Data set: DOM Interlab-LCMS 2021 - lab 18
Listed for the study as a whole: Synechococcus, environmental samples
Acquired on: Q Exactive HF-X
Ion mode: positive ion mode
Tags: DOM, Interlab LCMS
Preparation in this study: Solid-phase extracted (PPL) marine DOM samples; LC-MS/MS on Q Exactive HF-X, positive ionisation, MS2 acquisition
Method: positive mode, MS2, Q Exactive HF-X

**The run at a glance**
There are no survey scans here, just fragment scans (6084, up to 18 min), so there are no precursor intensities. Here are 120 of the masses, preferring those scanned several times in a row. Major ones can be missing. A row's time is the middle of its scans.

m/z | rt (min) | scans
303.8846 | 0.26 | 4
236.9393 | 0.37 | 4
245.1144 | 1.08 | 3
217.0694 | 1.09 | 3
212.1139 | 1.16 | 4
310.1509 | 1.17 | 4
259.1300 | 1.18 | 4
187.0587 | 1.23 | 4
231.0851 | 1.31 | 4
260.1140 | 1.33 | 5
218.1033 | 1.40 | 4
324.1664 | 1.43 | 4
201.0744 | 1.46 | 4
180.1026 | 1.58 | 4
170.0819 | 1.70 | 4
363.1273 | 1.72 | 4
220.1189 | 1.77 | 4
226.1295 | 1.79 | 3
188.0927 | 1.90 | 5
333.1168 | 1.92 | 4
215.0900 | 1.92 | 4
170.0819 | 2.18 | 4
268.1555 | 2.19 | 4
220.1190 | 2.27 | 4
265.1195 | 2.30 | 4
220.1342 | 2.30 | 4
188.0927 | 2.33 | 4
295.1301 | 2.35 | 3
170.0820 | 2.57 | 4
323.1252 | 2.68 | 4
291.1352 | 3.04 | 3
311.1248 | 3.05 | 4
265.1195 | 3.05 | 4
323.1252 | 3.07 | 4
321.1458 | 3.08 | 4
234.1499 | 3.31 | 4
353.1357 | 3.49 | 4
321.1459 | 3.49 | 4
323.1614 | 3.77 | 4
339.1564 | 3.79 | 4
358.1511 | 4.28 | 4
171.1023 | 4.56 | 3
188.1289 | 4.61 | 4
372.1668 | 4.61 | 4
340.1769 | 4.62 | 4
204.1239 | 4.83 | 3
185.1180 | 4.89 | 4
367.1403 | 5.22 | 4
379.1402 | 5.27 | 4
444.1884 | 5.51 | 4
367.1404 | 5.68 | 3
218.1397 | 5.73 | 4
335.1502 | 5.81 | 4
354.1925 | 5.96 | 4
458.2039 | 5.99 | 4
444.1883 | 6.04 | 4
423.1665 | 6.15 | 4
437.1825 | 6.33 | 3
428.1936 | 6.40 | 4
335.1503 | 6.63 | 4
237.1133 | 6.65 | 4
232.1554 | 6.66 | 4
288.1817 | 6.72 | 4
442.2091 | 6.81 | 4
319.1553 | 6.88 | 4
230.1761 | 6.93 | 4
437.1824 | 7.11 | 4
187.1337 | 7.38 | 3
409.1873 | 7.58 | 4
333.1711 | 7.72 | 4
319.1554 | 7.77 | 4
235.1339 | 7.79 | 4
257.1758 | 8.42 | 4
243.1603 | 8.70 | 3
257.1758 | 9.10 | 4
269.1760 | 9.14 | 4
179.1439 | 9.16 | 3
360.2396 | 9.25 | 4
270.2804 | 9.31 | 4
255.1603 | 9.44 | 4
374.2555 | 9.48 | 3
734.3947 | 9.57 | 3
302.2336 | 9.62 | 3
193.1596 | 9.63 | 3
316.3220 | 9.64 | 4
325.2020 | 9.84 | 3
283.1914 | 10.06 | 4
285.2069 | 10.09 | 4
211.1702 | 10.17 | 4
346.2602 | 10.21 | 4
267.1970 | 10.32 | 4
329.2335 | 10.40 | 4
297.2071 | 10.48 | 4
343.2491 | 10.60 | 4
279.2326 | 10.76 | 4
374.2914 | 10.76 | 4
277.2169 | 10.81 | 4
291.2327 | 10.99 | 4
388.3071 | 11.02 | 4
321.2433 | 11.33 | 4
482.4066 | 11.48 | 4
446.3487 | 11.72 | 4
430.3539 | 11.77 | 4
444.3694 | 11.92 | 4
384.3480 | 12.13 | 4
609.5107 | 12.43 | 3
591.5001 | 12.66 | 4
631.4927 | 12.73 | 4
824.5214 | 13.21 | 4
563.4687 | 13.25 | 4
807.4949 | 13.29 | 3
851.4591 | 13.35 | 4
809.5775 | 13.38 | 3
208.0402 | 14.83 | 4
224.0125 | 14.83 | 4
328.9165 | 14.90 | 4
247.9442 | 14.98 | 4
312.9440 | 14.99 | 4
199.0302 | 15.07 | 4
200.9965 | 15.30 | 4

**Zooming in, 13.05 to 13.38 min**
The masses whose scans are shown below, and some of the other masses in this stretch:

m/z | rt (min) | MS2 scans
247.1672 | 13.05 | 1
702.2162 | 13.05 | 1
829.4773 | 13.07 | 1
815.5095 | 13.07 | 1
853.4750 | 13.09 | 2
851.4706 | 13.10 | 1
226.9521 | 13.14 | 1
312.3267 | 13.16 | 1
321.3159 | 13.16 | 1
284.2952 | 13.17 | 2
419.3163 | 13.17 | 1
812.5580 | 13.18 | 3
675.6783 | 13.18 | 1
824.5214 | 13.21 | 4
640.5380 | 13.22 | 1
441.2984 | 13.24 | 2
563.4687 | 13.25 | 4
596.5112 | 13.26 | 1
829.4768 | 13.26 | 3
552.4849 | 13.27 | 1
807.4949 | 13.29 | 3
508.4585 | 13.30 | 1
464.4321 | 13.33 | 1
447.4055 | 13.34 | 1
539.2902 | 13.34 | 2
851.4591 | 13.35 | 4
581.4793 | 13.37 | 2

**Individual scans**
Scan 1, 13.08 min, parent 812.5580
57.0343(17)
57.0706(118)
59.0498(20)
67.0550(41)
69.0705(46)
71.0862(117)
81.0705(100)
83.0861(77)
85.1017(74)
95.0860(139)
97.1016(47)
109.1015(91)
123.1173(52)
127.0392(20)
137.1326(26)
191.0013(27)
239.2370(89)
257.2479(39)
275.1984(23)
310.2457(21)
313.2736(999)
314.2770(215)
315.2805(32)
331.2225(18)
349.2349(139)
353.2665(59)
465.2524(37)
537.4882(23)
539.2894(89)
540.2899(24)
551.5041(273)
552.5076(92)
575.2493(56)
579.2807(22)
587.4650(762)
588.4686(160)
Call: Lipid: SQDG 16:0_16:0 (C41H78O12S, [M+NH4]+).
Peaks:
- 57.0706 C4H9+
- 67.0550 C5H7+
- 69.0705 C5H9+
- 71.0862 C5H11+
- 81.0705 C6H9+
- 83.0861 C6H11+
- 85.1017 C6H13+
- 95.0860 C7H11+
- 97.1016 C7H13+
- 109.1015 C8H13+
- 123.1173 C9H15+
- 239.2370 C16H31O+
- 313.2736 C19H37O3+
- 539.2894 C25H47O10S+
- 551.5041 C35H67O4+

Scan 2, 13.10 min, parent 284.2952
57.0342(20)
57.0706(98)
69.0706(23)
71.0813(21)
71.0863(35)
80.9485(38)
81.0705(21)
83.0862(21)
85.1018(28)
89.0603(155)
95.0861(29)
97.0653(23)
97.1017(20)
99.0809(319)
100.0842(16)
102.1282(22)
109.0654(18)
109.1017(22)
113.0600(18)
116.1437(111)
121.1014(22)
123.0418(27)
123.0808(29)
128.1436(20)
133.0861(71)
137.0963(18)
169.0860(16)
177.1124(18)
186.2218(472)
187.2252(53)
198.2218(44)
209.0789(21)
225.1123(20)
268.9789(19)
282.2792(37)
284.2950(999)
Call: Ion C18H38NO+, likely [M+H]+ of C18H37NO; structure open. (p = 0.91).
Peaks:
- 57.0342 C3H5O+
- 57.0706 C4H9+
- 69.0706 C5H9+
- 71.0863 C5H11+
- 81.0705 C6H9+
- 83.0862 C6H11+
- 85.1018 C6H13+
- 95.0861 C7H11+
- 97.0653 C6H9O+
- 97.1017 C7H13+
- 99.0809 C6H11O+
- 102.1282 C6H16N+
- 109.1017 C8H13+
- 116.1437 C7H18N+
- 121.1014 C9H13+
- 128.1436 C8H18N+
- 186.2218 C12H28N+
- 198.2218 C13H28N+
- 284.2950 C18H38NO+ (precursor)

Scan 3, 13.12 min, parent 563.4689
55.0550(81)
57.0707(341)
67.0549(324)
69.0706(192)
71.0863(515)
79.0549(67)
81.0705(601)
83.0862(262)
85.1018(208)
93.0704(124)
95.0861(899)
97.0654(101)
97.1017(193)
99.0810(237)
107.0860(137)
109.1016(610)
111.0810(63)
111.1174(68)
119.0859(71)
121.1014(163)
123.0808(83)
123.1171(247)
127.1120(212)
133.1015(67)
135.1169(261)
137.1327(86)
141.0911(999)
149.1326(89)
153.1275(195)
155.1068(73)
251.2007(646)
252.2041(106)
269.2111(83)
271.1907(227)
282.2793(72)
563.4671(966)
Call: The ion is C35H63O5+. (p = 0.91).
Peaks:
- 55.0550 C4H7+
- 57.0707 C4H9+
- 67.0549 C5H7+
- 69.0706 C5H9+
- 71.0863 C5H11+
- 79.0549 C6H7+
- 81.0705 C6H9+
- 83.0862 C6H11+
- 85.1018 C6H13+
- 93.0704 C7H9+
- 95.0861 C7H11+
- 97.0654 C6H9O+
- 97.1017 C7H13+
- 99.0810 C6H11O+
- 107.0860 C8H11+
- 109.1016 C8H13+
- 111.0810 C7H11O+
- 111.1174 C8H15+
- 119.0859 C9H11+
- 121.1014 C9H13+
- 123.0808 C8H11O+
- 123.1171 C9H15+
- 127.1120 C8H15O+
- 133.1015 C10H13+
- 135.1169 C10H15+
- 137.1327 C10H17+
- 141.0911 C8H13O2+
- 149.1326 C11H17+
- 153.1275 C10H17O+
- 155.1068 C9H15O2+
- 251.2007 C16H27O2+
- 269.2111 C16H29O3+
- 271.1907 C15H27O4+
- 563.4671 C35H63O5+ (precursor)

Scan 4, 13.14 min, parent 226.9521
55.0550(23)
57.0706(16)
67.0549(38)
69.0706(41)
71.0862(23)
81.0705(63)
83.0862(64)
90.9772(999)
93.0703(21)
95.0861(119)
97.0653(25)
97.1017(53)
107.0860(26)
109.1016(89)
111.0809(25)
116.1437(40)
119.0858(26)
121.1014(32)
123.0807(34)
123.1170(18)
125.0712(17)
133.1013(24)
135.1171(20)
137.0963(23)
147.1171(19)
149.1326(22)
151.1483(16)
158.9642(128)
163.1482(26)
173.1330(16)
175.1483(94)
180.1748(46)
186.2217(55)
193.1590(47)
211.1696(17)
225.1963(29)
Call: Likely salt cluster ion. (p = 0.97)

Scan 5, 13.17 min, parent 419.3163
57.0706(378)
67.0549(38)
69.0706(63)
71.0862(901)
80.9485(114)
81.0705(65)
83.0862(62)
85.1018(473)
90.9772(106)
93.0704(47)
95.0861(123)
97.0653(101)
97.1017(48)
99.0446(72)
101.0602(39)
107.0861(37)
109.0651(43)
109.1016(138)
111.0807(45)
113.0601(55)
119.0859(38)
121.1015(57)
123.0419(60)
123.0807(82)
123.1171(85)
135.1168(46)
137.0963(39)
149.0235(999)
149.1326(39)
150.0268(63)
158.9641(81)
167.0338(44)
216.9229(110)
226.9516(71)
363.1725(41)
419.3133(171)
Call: Ion C26H43O4+, likely [M+H]+ of C26H42O4; structure open. (p = 0.92).
Peaks:
- 57.0706 C4H9+
- 69.0706 C5H9+
- 71.0862 C5H11+
- 81.0705 C6H9+
- 83.0862 C6H11+
- 85.1018 C6H13+
- 93.0704 C7H9+
- 95.0861 C7H11+
- 97.0653 C6H9O+
- 97.1017 C7H13+
- 99.0446 C5H7O2+
- 109.0651 C7H9O+
- 109.1016 C8H13+
- 111.0807 C7H11O+
- 113.0601 C6H9O2+
- 121.1015 C9H13+
- 123.0807 C8H11O+
- 123.1171 C9H15+
- 135.1168 C10H15+
- 149.0235 C8H5O3+
- 167.0338 C8H7O4+
- 419.3133 C26H43O4+ (precursor)

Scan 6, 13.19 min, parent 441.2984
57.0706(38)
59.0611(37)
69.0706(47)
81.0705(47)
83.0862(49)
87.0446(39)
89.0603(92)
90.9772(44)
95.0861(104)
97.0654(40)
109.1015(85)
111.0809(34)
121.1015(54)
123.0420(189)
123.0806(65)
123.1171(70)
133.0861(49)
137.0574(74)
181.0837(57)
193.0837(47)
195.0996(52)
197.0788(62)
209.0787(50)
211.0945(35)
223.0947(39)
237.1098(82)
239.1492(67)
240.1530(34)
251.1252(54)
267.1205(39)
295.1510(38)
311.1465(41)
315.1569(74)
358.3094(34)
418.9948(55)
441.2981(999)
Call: Ion C26H42NaO4+, likely [M+Na]+ of C26H42O4; structure open. (p = 0.72).
Peaks:
- 57.0706 C4H9+
- 69.0706 C5H9+
- 81.0705 C6H9+
- 83.0862 C6H11+
- 87.0446 C4H7O2+
- 95.0861 C7H11+
- 97.0654 C6H9O+
- 109.1015 C8H13+
- 111.0809 C7H11O+
- 121.1015 C9H13+
- 123.0420 C5H8NaO2+
- 123.0806 C8H11O+
- 123.1171 C9H15+
- 137.0574 C6H10NaO2+
- 181.0837 C8H14NaO3+
- 193.0837 C9H14NaO3+
- 195.0996 C9H16NaO3+
- 197.0788 C8H14NaO4+
- 209.0787 C9H14NaO4+
- 211.0945 C9H16NaO4+
- 223.0947 C10H16NaO4+
- 237.1098 C11H18NaO4+
- 251.1252 C12H20NaO4+
- 315.1569 C17H24NaO4+
- 441.2981 C26H42NaO4+ (precursor)

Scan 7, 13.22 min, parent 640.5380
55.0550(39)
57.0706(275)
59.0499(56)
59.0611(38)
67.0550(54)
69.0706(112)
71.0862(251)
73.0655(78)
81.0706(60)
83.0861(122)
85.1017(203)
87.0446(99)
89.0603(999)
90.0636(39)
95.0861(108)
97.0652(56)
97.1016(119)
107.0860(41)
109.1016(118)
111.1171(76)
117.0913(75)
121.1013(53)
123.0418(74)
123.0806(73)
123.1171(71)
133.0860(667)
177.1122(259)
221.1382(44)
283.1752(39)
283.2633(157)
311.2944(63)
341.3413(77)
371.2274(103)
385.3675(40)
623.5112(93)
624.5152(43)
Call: [M+NH4]+ of C34H70O9; a weak lead is CCCCCCCCCCCCCCCCCCOCCOCCOCCOCCOCCOCCOCCOCCO or something close to it. (p = 0.58). Class: Organooxygen compounds.
Peaks:
- 57.0706 C4H9+
- 59.0499 C3H7O+
- 67.0550 C5H7+
- 69.0706 C5H9+
- 71.0862 C5H11+
- 73.0655 C4H9O+
- 81.0706 C6H9+
- 83.0861 C6H11+
- 85.1017 C6H13+
- 87.0446 C4H7O2+
- 95.0861 C7H11+
- 97.0652 C6H9O+
- 97.1016 C7H13+
- 107.0860 C8H11+
- 109.1016 C8H13+
- 111.1171 C8H15+
- 117.0913 C6H13O2+
- 121.1013 C9H13+
- 123.0806 C8H11O+
- 123.1171 C9H15+
- 283.2633 C18H35O2+
- 311.2944 C20H39O2+
- 341.3413 C22H45O2+
- 371.2274 C16H35O9+
- 623.5112 C34H71O9+

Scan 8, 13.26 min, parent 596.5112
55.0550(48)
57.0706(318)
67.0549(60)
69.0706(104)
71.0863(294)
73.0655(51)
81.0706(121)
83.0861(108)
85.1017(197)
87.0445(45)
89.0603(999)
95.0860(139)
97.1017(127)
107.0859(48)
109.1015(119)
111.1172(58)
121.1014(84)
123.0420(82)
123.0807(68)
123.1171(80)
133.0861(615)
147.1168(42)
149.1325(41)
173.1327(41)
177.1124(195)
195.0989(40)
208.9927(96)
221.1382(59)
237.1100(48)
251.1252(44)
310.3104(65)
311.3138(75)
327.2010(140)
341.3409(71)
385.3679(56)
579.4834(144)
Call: Ion C32H70NO8+, likely [M+NH4]+ of C32H66O8; structure open. (p = 0.94). Class: Organooxygen compounds.
Peaks:
- 55.0550 C4H7+
- 57.0706 C4H9+
- 67.0549 C5H7+
- 69.0706 C5H9+
- 71.0863 C5H11+
- 73.0655 C4H9O+
- 81.0706 C6H9+
- 83.0861 C6H11+
- 85.1017 C6H13+
- 87.0445 C4H7O2+
- 95.0860 C7H11+
- 97.1017 C7H13+
- 107.0859 C8H11+
- 109.1015 C8H13+
- 111.1172 C8H15+
- 121.1014 C9H13+
- 123.0807 C8H11O+
- 123.1171 C9H15+
- 147.1168 C11H15+
- 149.1325 C11H17+
- 173.1327 C13H17+
- 310.3104 C20H40NO+
- 327.2010 C14H31O8+
- 579.4834 C32H67O8+
Possible structures for C32H66O8 [M+NH4]+ (probability):
- CCCCCCCCCCCCCCCCCCOCCOCCOCCOCCOCCOCCOCCO 51%
- something else 49%

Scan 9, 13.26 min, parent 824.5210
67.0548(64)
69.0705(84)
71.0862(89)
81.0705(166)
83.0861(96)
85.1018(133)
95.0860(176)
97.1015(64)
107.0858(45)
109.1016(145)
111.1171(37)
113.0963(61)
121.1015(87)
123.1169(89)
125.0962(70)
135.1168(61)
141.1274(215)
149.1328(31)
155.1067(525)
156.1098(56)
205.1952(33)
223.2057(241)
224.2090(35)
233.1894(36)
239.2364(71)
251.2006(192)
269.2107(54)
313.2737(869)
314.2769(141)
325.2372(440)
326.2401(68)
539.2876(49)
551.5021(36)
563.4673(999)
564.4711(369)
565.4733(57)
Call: By mass alone: 135.1168 C10H15+, 123.1169 C9H15+, 121.1015 C9H13+, 109.1016 C8H13+, 97.1015 C7H13+, 95.0860 C7H11+, 85.1018 C6H13+, 83.0861 C6H11+, 81.0705 C6H9+, 71.0862 C5H11+, 69.0705 C5H9+, 67.0548 C5H7+. Formula: undetermined. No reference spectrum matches.

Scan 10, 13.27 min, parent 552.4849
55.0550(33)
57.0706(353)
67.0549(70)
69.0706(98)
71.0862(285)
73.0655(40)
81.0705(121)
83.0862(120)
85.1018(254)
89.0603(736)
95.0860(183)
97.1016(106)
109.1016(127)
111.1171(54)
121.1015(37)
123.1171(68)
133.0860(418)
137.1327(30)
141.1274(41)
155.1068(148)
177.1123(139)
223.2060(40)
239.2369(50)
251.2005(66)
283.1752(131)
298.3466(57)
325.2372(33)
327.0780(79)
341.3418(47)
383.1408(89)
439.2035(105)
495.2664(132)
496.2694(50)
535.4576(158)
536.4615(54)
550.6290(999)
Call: Ion C30H66NO7+, likely [M+NH4]+ of C30H62O7; structure open. (p = 0.74).
Peaks:
- 57.0706 C4H9+
- 67.0549 C5H7+
- 69.0706 C5H9+
- 71.0862 C5H11+
- 81.0705 C6H9+
- 83.0862 C6H11+
- 85.1018 C6H13+
- 95.0860 C7H11+
- 97.1016 C7H13+
- 109.1016 C8H13+
- 111.1171 C8H15+
- 123.1171 C9H15+
- 141.1274 C9H17O+
- 155.1068 C9H15O2+
- 223.2060 C15H27O+
- 239.2369 C16H31O+
- 251.2005 C16H27O2+
- 283.1752 C12H27O7+
- 298.3466 C20H44N+
- 535.4576 C30H63O7+
Possible structures for C30H62O7 [M+NH4]+ (probability):
- CCCCCCCCCCCCCCCCCCOCCOCCOCCOCCOCCOCCO 45%
- CCCCCCCCCCOCCOCCOCCOCCOCCOCCOCCCCCCCC 3%
- something else 52%

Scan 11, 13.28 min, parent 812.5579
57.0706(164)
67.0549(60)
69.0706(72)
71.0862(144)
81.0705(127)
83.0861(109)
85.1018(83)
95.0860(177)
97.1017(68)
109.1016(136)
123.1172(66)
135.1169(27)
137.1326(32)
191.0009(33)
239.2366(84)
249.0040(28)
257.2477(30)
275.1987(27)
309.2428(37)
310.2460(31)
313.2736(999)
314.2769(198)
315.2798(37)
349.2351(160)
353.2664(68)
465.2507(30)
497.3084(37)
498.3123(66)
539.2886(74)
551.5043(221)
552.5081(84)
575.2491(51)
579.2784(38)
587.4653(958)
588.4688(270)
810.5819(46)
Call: The ion is C41H82NO12S+. (p = 0.99). Class: Glycerolipids.
Peaks:
- 57.0706 C4H9+
- 67.0549 C5H7+
- 69.0706 C5H9+
- 71.0862 C5H11+
- 81.0705 C6H9+
- 83.0861 C6H11+
- 85.1018 C6H13+
- 95.0860 C7H11+
- 97.1017 C7H13+
- 109.1016 C8H13+
- 123.1172 C9H15+
- 239.2366 C16H31O+
- 313.2736 C19H37O3+
- 498.3123 C23H48NO8S+
- 539.2886 C25H47O10S+
- 551.5043 C35H67O4+

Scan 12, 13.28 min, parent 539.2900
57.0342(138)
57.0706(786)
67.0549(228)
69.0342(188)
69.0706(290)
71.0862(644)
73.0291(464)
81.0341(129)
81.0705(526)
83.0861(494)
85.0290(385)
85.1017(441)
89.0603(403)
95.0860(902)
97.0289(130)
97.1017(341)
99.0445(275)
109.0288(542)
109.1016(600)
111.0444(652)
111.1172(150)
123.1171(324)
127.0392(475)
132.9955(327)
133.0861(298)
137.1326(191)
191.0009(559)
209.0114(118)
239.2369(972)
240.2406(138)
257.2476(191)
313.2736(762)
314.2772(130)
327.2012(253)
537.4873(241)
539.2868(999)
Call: Tentative composition C25H47O10S+. (p = 0.51).
Peaks:
- 57.0342 C3H5O+
- 57.0706 C4H9+
- 67.0549 C5H7+
- 69.0342 C4H5O+
- 69.0706 C5H9+
- 71.0862 C5H11+
- 73.0291 C3H5O2+
- 81.0341 C5H5O+
- 81.0705 C6H9+
- 83.0861 C6H11+
- 85.0290 C4H5O2+
- 85.1017 C6H13+
- 89.0603 C4H9O2+
- 95.0860 C7H11+
- 97.0289 C5H5O2+
- 97.1017 C7H13+
- 99.0445 C5H7O2+
- 109.0288 C6H5O2+
- 109.1016 C8H13+
- 111.0444 C6H7O2+
- 111.1172 C8H15+
- 123.1171 C9H15+
- 127.0392 C6H7O3+
- 132.9955 C4H5O3S+
- 133.0861 C6H13O3+
- 137.1326 C10H17+
- 191.0009 C6H7O5S+
- 209.0114 C6H9O6S+
- 239.2369 C16H31O+
- 257.2476 C16H33O2+
- 313.2736 C19H37O3+
- 539.2868 C25H47O10S+ (precursor)

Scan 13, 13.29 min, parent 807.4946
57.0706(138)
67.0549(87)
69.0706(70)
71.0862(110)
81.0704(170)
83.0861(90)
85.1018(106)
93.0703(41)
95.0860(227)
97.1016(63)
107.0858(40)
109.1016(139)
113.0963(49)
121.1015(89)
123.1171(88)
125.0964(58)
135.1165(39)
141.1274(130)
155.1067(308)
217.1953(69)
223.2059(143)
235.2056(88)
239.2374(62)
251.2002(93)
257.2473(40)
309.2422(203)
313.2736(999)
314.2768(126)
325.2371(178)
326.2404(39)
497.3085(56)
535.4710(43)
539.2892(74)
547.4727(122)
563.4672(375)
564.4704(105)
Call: By mass alone: 123.1171 C9H15+, 121.1015 C9H13+, 109.1016 C8H13+, 97.1016 C7H13+, 95.0860 C7H11+, 85.1018 C6H13+, 83.0861 C6H11+, 81.0704 C6H9+, 71.0862 C5H11+, 69.0706 C5H9+, 67.0549 C5H7+, 57.0706 C4H9+. Formula: undetermined. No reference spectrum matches.

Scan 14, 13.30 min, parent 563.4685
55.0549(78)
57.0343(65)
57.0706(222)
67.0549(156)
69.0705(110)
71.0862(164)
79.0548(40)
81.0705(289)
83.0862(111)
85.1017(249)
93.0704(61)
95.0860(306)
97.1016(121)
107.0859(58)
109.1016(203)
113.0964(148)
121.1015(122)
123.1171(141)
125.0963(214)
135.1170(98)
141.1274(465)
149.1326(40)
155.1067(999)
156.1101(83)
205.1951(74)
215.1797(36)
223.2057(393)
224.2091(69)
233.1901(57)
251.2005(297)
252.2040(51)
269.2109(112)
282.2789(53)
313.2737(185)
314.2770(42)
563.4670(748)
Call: Tentative composition C35H63O5+.
Peaks:
- 55.0549 C4H7+
- 57.0343 C3H5O+
- 57.0706 C4H9+
- 67.0549 C5H7+
- 69.0705 C5H9+
- 71.0862 C5H11+
- 79.0548 C6H7+
- 81.0705 C6H9+
- 83.0862 C6H11+
- 85.1017 C6H13+
- 93.0704 C7H9+
- 95.0860 C7H11+
- 97.1016 C7H13+
- 107.0859 C8H11+
- 109.1016 C8H13+
- 113.0964 C7H13O+
- 121.1015 C9H13+
- 123.1171 C9H15+
- 125.0963 C8H13O+
- 135.1170 C10H15+
- 141.1274 C9H17O+
- 155.1067 C9H15O2+
- 205.1951 C15H25+
- 223.2057 C15H27O+
- 233.1901 C16H25O+
- 251.2005 C16H27O2+
- 269.2109 C16H29O3+
- 313.2737 C19H37O3+
- 563.4670 C35H63O5+ (precursor)

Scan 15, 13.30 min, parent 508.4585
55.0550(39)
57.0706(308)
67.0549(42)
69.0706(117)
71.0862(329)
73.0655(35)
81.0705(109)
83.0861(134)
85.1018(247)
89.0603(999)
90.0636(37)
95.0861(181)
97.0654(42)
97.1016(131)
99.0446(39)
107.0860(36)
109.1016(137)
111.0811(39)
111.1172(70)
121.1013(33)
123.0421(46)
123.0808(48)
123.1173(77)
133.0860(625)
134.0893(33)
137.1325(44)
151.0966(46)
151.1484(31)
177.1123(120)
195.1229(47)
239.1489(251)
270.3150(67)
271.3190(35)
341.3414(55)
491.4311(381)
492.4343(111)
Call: Ion C28H62NO6+, likely [M+NH4]+ of C28H58O6; structure open. (p = 0.94).
Peaks:
- 57.0706 C4H9+
- 67.0549 C5H7+
- 69.0706 C5H9+
- 71.0862 C5H11+
- 81.0705 C6H9+
- 83.0861 C6H11+
- 85.1018 C6H13+
- 95.0861 C7H11+
- 97.0654 C6H9O+
- 97.1016 C7H13+
- 109.1016 C8H13+
- 111.1172 C8H15+
- 123.0808 C8H11O+
- 123.1173 C9H15+
- 137.1325 C10H17+
- 151.0966 C6H15O4+
- 195.1229 C8H19O5+
- 239.1489 C10H23O6+
- 270.3150 C18H40N+
- 491.4311 C28H59O6+
Possible structures for C28H58O6 [M+NH4]+ (probability):
- 2-[2-[2-[2-(2-octadecoxyethoxy)ethoxy]ethoxy]ethoxy]ethanol, CCCCCCCCCCCCCCCCCCOCCOCCOCCOCCOCCO 32%
- something else 68%

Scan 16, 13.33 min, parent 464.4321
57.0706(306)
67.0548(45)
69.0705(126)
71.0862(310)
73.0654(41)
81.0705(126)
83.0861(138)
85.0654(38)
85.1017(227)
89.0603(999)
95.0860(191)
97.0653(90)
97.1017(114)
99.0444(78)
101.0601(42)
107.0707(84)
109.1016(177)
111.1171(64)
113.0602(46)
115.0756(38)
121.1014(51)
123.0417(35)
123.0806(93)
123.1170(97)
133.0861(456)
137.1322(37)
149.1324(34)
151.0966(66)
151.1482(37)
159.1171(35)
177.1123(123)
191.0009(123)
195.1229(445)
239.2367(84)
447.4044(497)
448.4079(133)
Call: Ion C26H58NO5+, likely [M+NH4]+ of C26H54O5; structure open. (p = 0.96).
Peaks:
- 57.0706 C4H9+
- 67.0548 C5H7+
- 69.0705 C5H9+
- 71.0862 C5H11+
- 73.0654 C4H9O+
- 81.0705 C6H9+
- 83.0861 C6H11+
- 85.1017 C6H13+
- 95.0860 C7H11+
- 97.0653 C6H9O+
- 97.1017 C7H13+
- 99.0444 C5H7O2+
- 101.0601 C5H9O2+
- 107.0707 C4H11O3+
- 109.1016 C8H13+
- 111.1171 C8H15+
- 113.0602 C6H9O2+
- 121.1014 C9H13+
- 123.0806 C8H11O+
- 123.1170 C9H15+
- 151.0966 C6H15O4+
- 195.1229 C8H19O5+
- 239.2367 C16H31O+
- 447.4044 C26H55O5+
Possible structures for C26H54O5 [M+NH4]+ (probability):
- 2-[2-[2-(2-octadecoxyethoxy)ethoxy]ethoxy]ethanol, CCCCCCCCCCCCCCCCCCOCCOCCOCCOCCO 46%
- something else 54%

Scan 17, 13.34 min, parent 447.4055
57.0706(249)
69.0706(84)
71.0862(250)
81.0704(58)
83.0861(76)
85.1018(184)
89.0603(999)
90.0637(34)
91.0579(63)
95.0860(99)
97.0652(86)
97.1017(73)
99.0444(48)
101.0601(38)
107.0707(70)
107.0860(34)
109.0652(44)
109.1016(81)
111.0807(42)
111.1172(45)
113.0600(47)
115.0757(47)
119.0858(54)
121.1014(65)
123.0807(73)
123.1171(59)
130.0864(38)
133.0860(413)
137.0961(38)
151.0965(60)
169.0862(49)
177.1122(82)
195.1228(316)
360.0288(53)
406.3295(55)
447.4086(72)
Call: Appears at about the same time as scan 16, and together they fit one molecule, C26H54O5, as [M+NH4]+ there and [M+H]+ here. The ion is then C26H55O5+.
Peaks:
- 57.0706 C4H9+
- 69.0706 C5H9+
- 71.0862 C5H11+
- 81.0704 C6H9+
- 83.0861 C6H11+
- 85.1018 C6H13+
- 95.0860 C7H11+
- 97.0652 C6H9O+
- 97.1017 C7H13+
- 99.0444 C5H7O2+
- 107.0707 C4H11O3+
- 109.0652 C7H9O+
- 109.1016 C8H13+
- 111.0807 C7H11O+
- 111.1172 C8H15+
- 113.0600 C6H9O2+
- 115.0757 C6H11O2+
- 119.0858 C9H11+
- 121.1014 C9H13+
- 123.0807 C8H11O+
- 123.1171 C9H15+
- 151.0965 C6H15O4+
- 195.1228 C8H19O5+
- 447.4086 C26H55O5+ (precursor)
Possible structures for C26H54O5 [M+H]+ (probability):
- 2-[2-[2-(2-octadecoxyethoxy)ethoxy]ethoxy]ethanol, CCCCCCCCCCCCCCCCCCOCCOCCOCCOCCO 53%
- something else 47%

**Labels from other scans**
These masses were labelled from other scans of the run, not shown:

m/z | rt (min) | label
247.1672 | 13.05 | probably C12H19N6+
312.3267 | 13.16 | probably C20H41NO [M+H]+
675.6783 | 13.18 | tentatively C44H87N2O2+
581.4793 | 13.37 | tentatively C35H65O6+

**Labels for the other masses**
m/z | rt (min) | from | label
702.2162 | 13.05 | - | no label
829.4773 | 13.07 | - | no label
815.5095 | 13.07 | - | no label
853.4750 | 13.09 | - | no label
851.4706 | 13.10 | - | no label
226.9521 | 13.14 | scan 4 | probably a salt cluster ion
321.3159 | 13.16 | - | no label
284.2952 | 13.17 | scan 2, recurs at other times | probably C18H37NO [M+H]+ (perhaps background, or a peak's tail)
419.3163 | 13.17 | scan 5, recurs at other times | probably C26H42O4 [M+H]+ (perhaps background, or a peak's tail)
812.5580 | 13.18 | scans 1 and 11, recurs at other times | SQDG 16:0_16:0, C41H78O12S [M+NH4]+ (perhaps background, or a peak's tail)
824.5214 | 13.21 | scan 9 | no label
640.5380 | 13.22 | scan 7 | tentatively CCCCCCCCCCCCCCCCCCOCCOCCOCCOCCOCCOCCOCCOCCO or an isomer, C34H70O9 [M+NH4]+, usually a lab contaminant
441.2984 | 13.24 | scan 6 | probably C26H42O4 [M+Na]+
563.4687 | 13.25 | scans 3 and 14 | C35H63O5+
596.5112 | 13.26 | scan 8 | probably C32H66O8 [M+NH4]+
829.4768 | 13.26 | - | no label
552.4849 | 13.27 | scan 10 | probably C30H62O7 [M+NH4]+
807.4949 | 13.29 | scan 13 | no label
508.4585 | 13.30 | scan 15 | probably C28H58O6 [M+NH4]+
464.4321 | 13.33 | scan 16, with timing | probably [M+NH4]+ of the molecule that gives 447.4055 (C26H54O5)
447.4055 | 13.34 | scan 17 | probably C26H54O5 [M+H]+
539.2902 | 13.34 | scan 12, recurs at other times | tentatively C25H47O10S+ (perhaps background, or a peak's tail)
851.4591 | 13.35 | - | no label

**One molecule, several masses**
- At 13.34 min, 2 masses probably come from one molecule, C26H54O5: 447.4055 [M+H]+ and 464.4321 [M+NH4]+.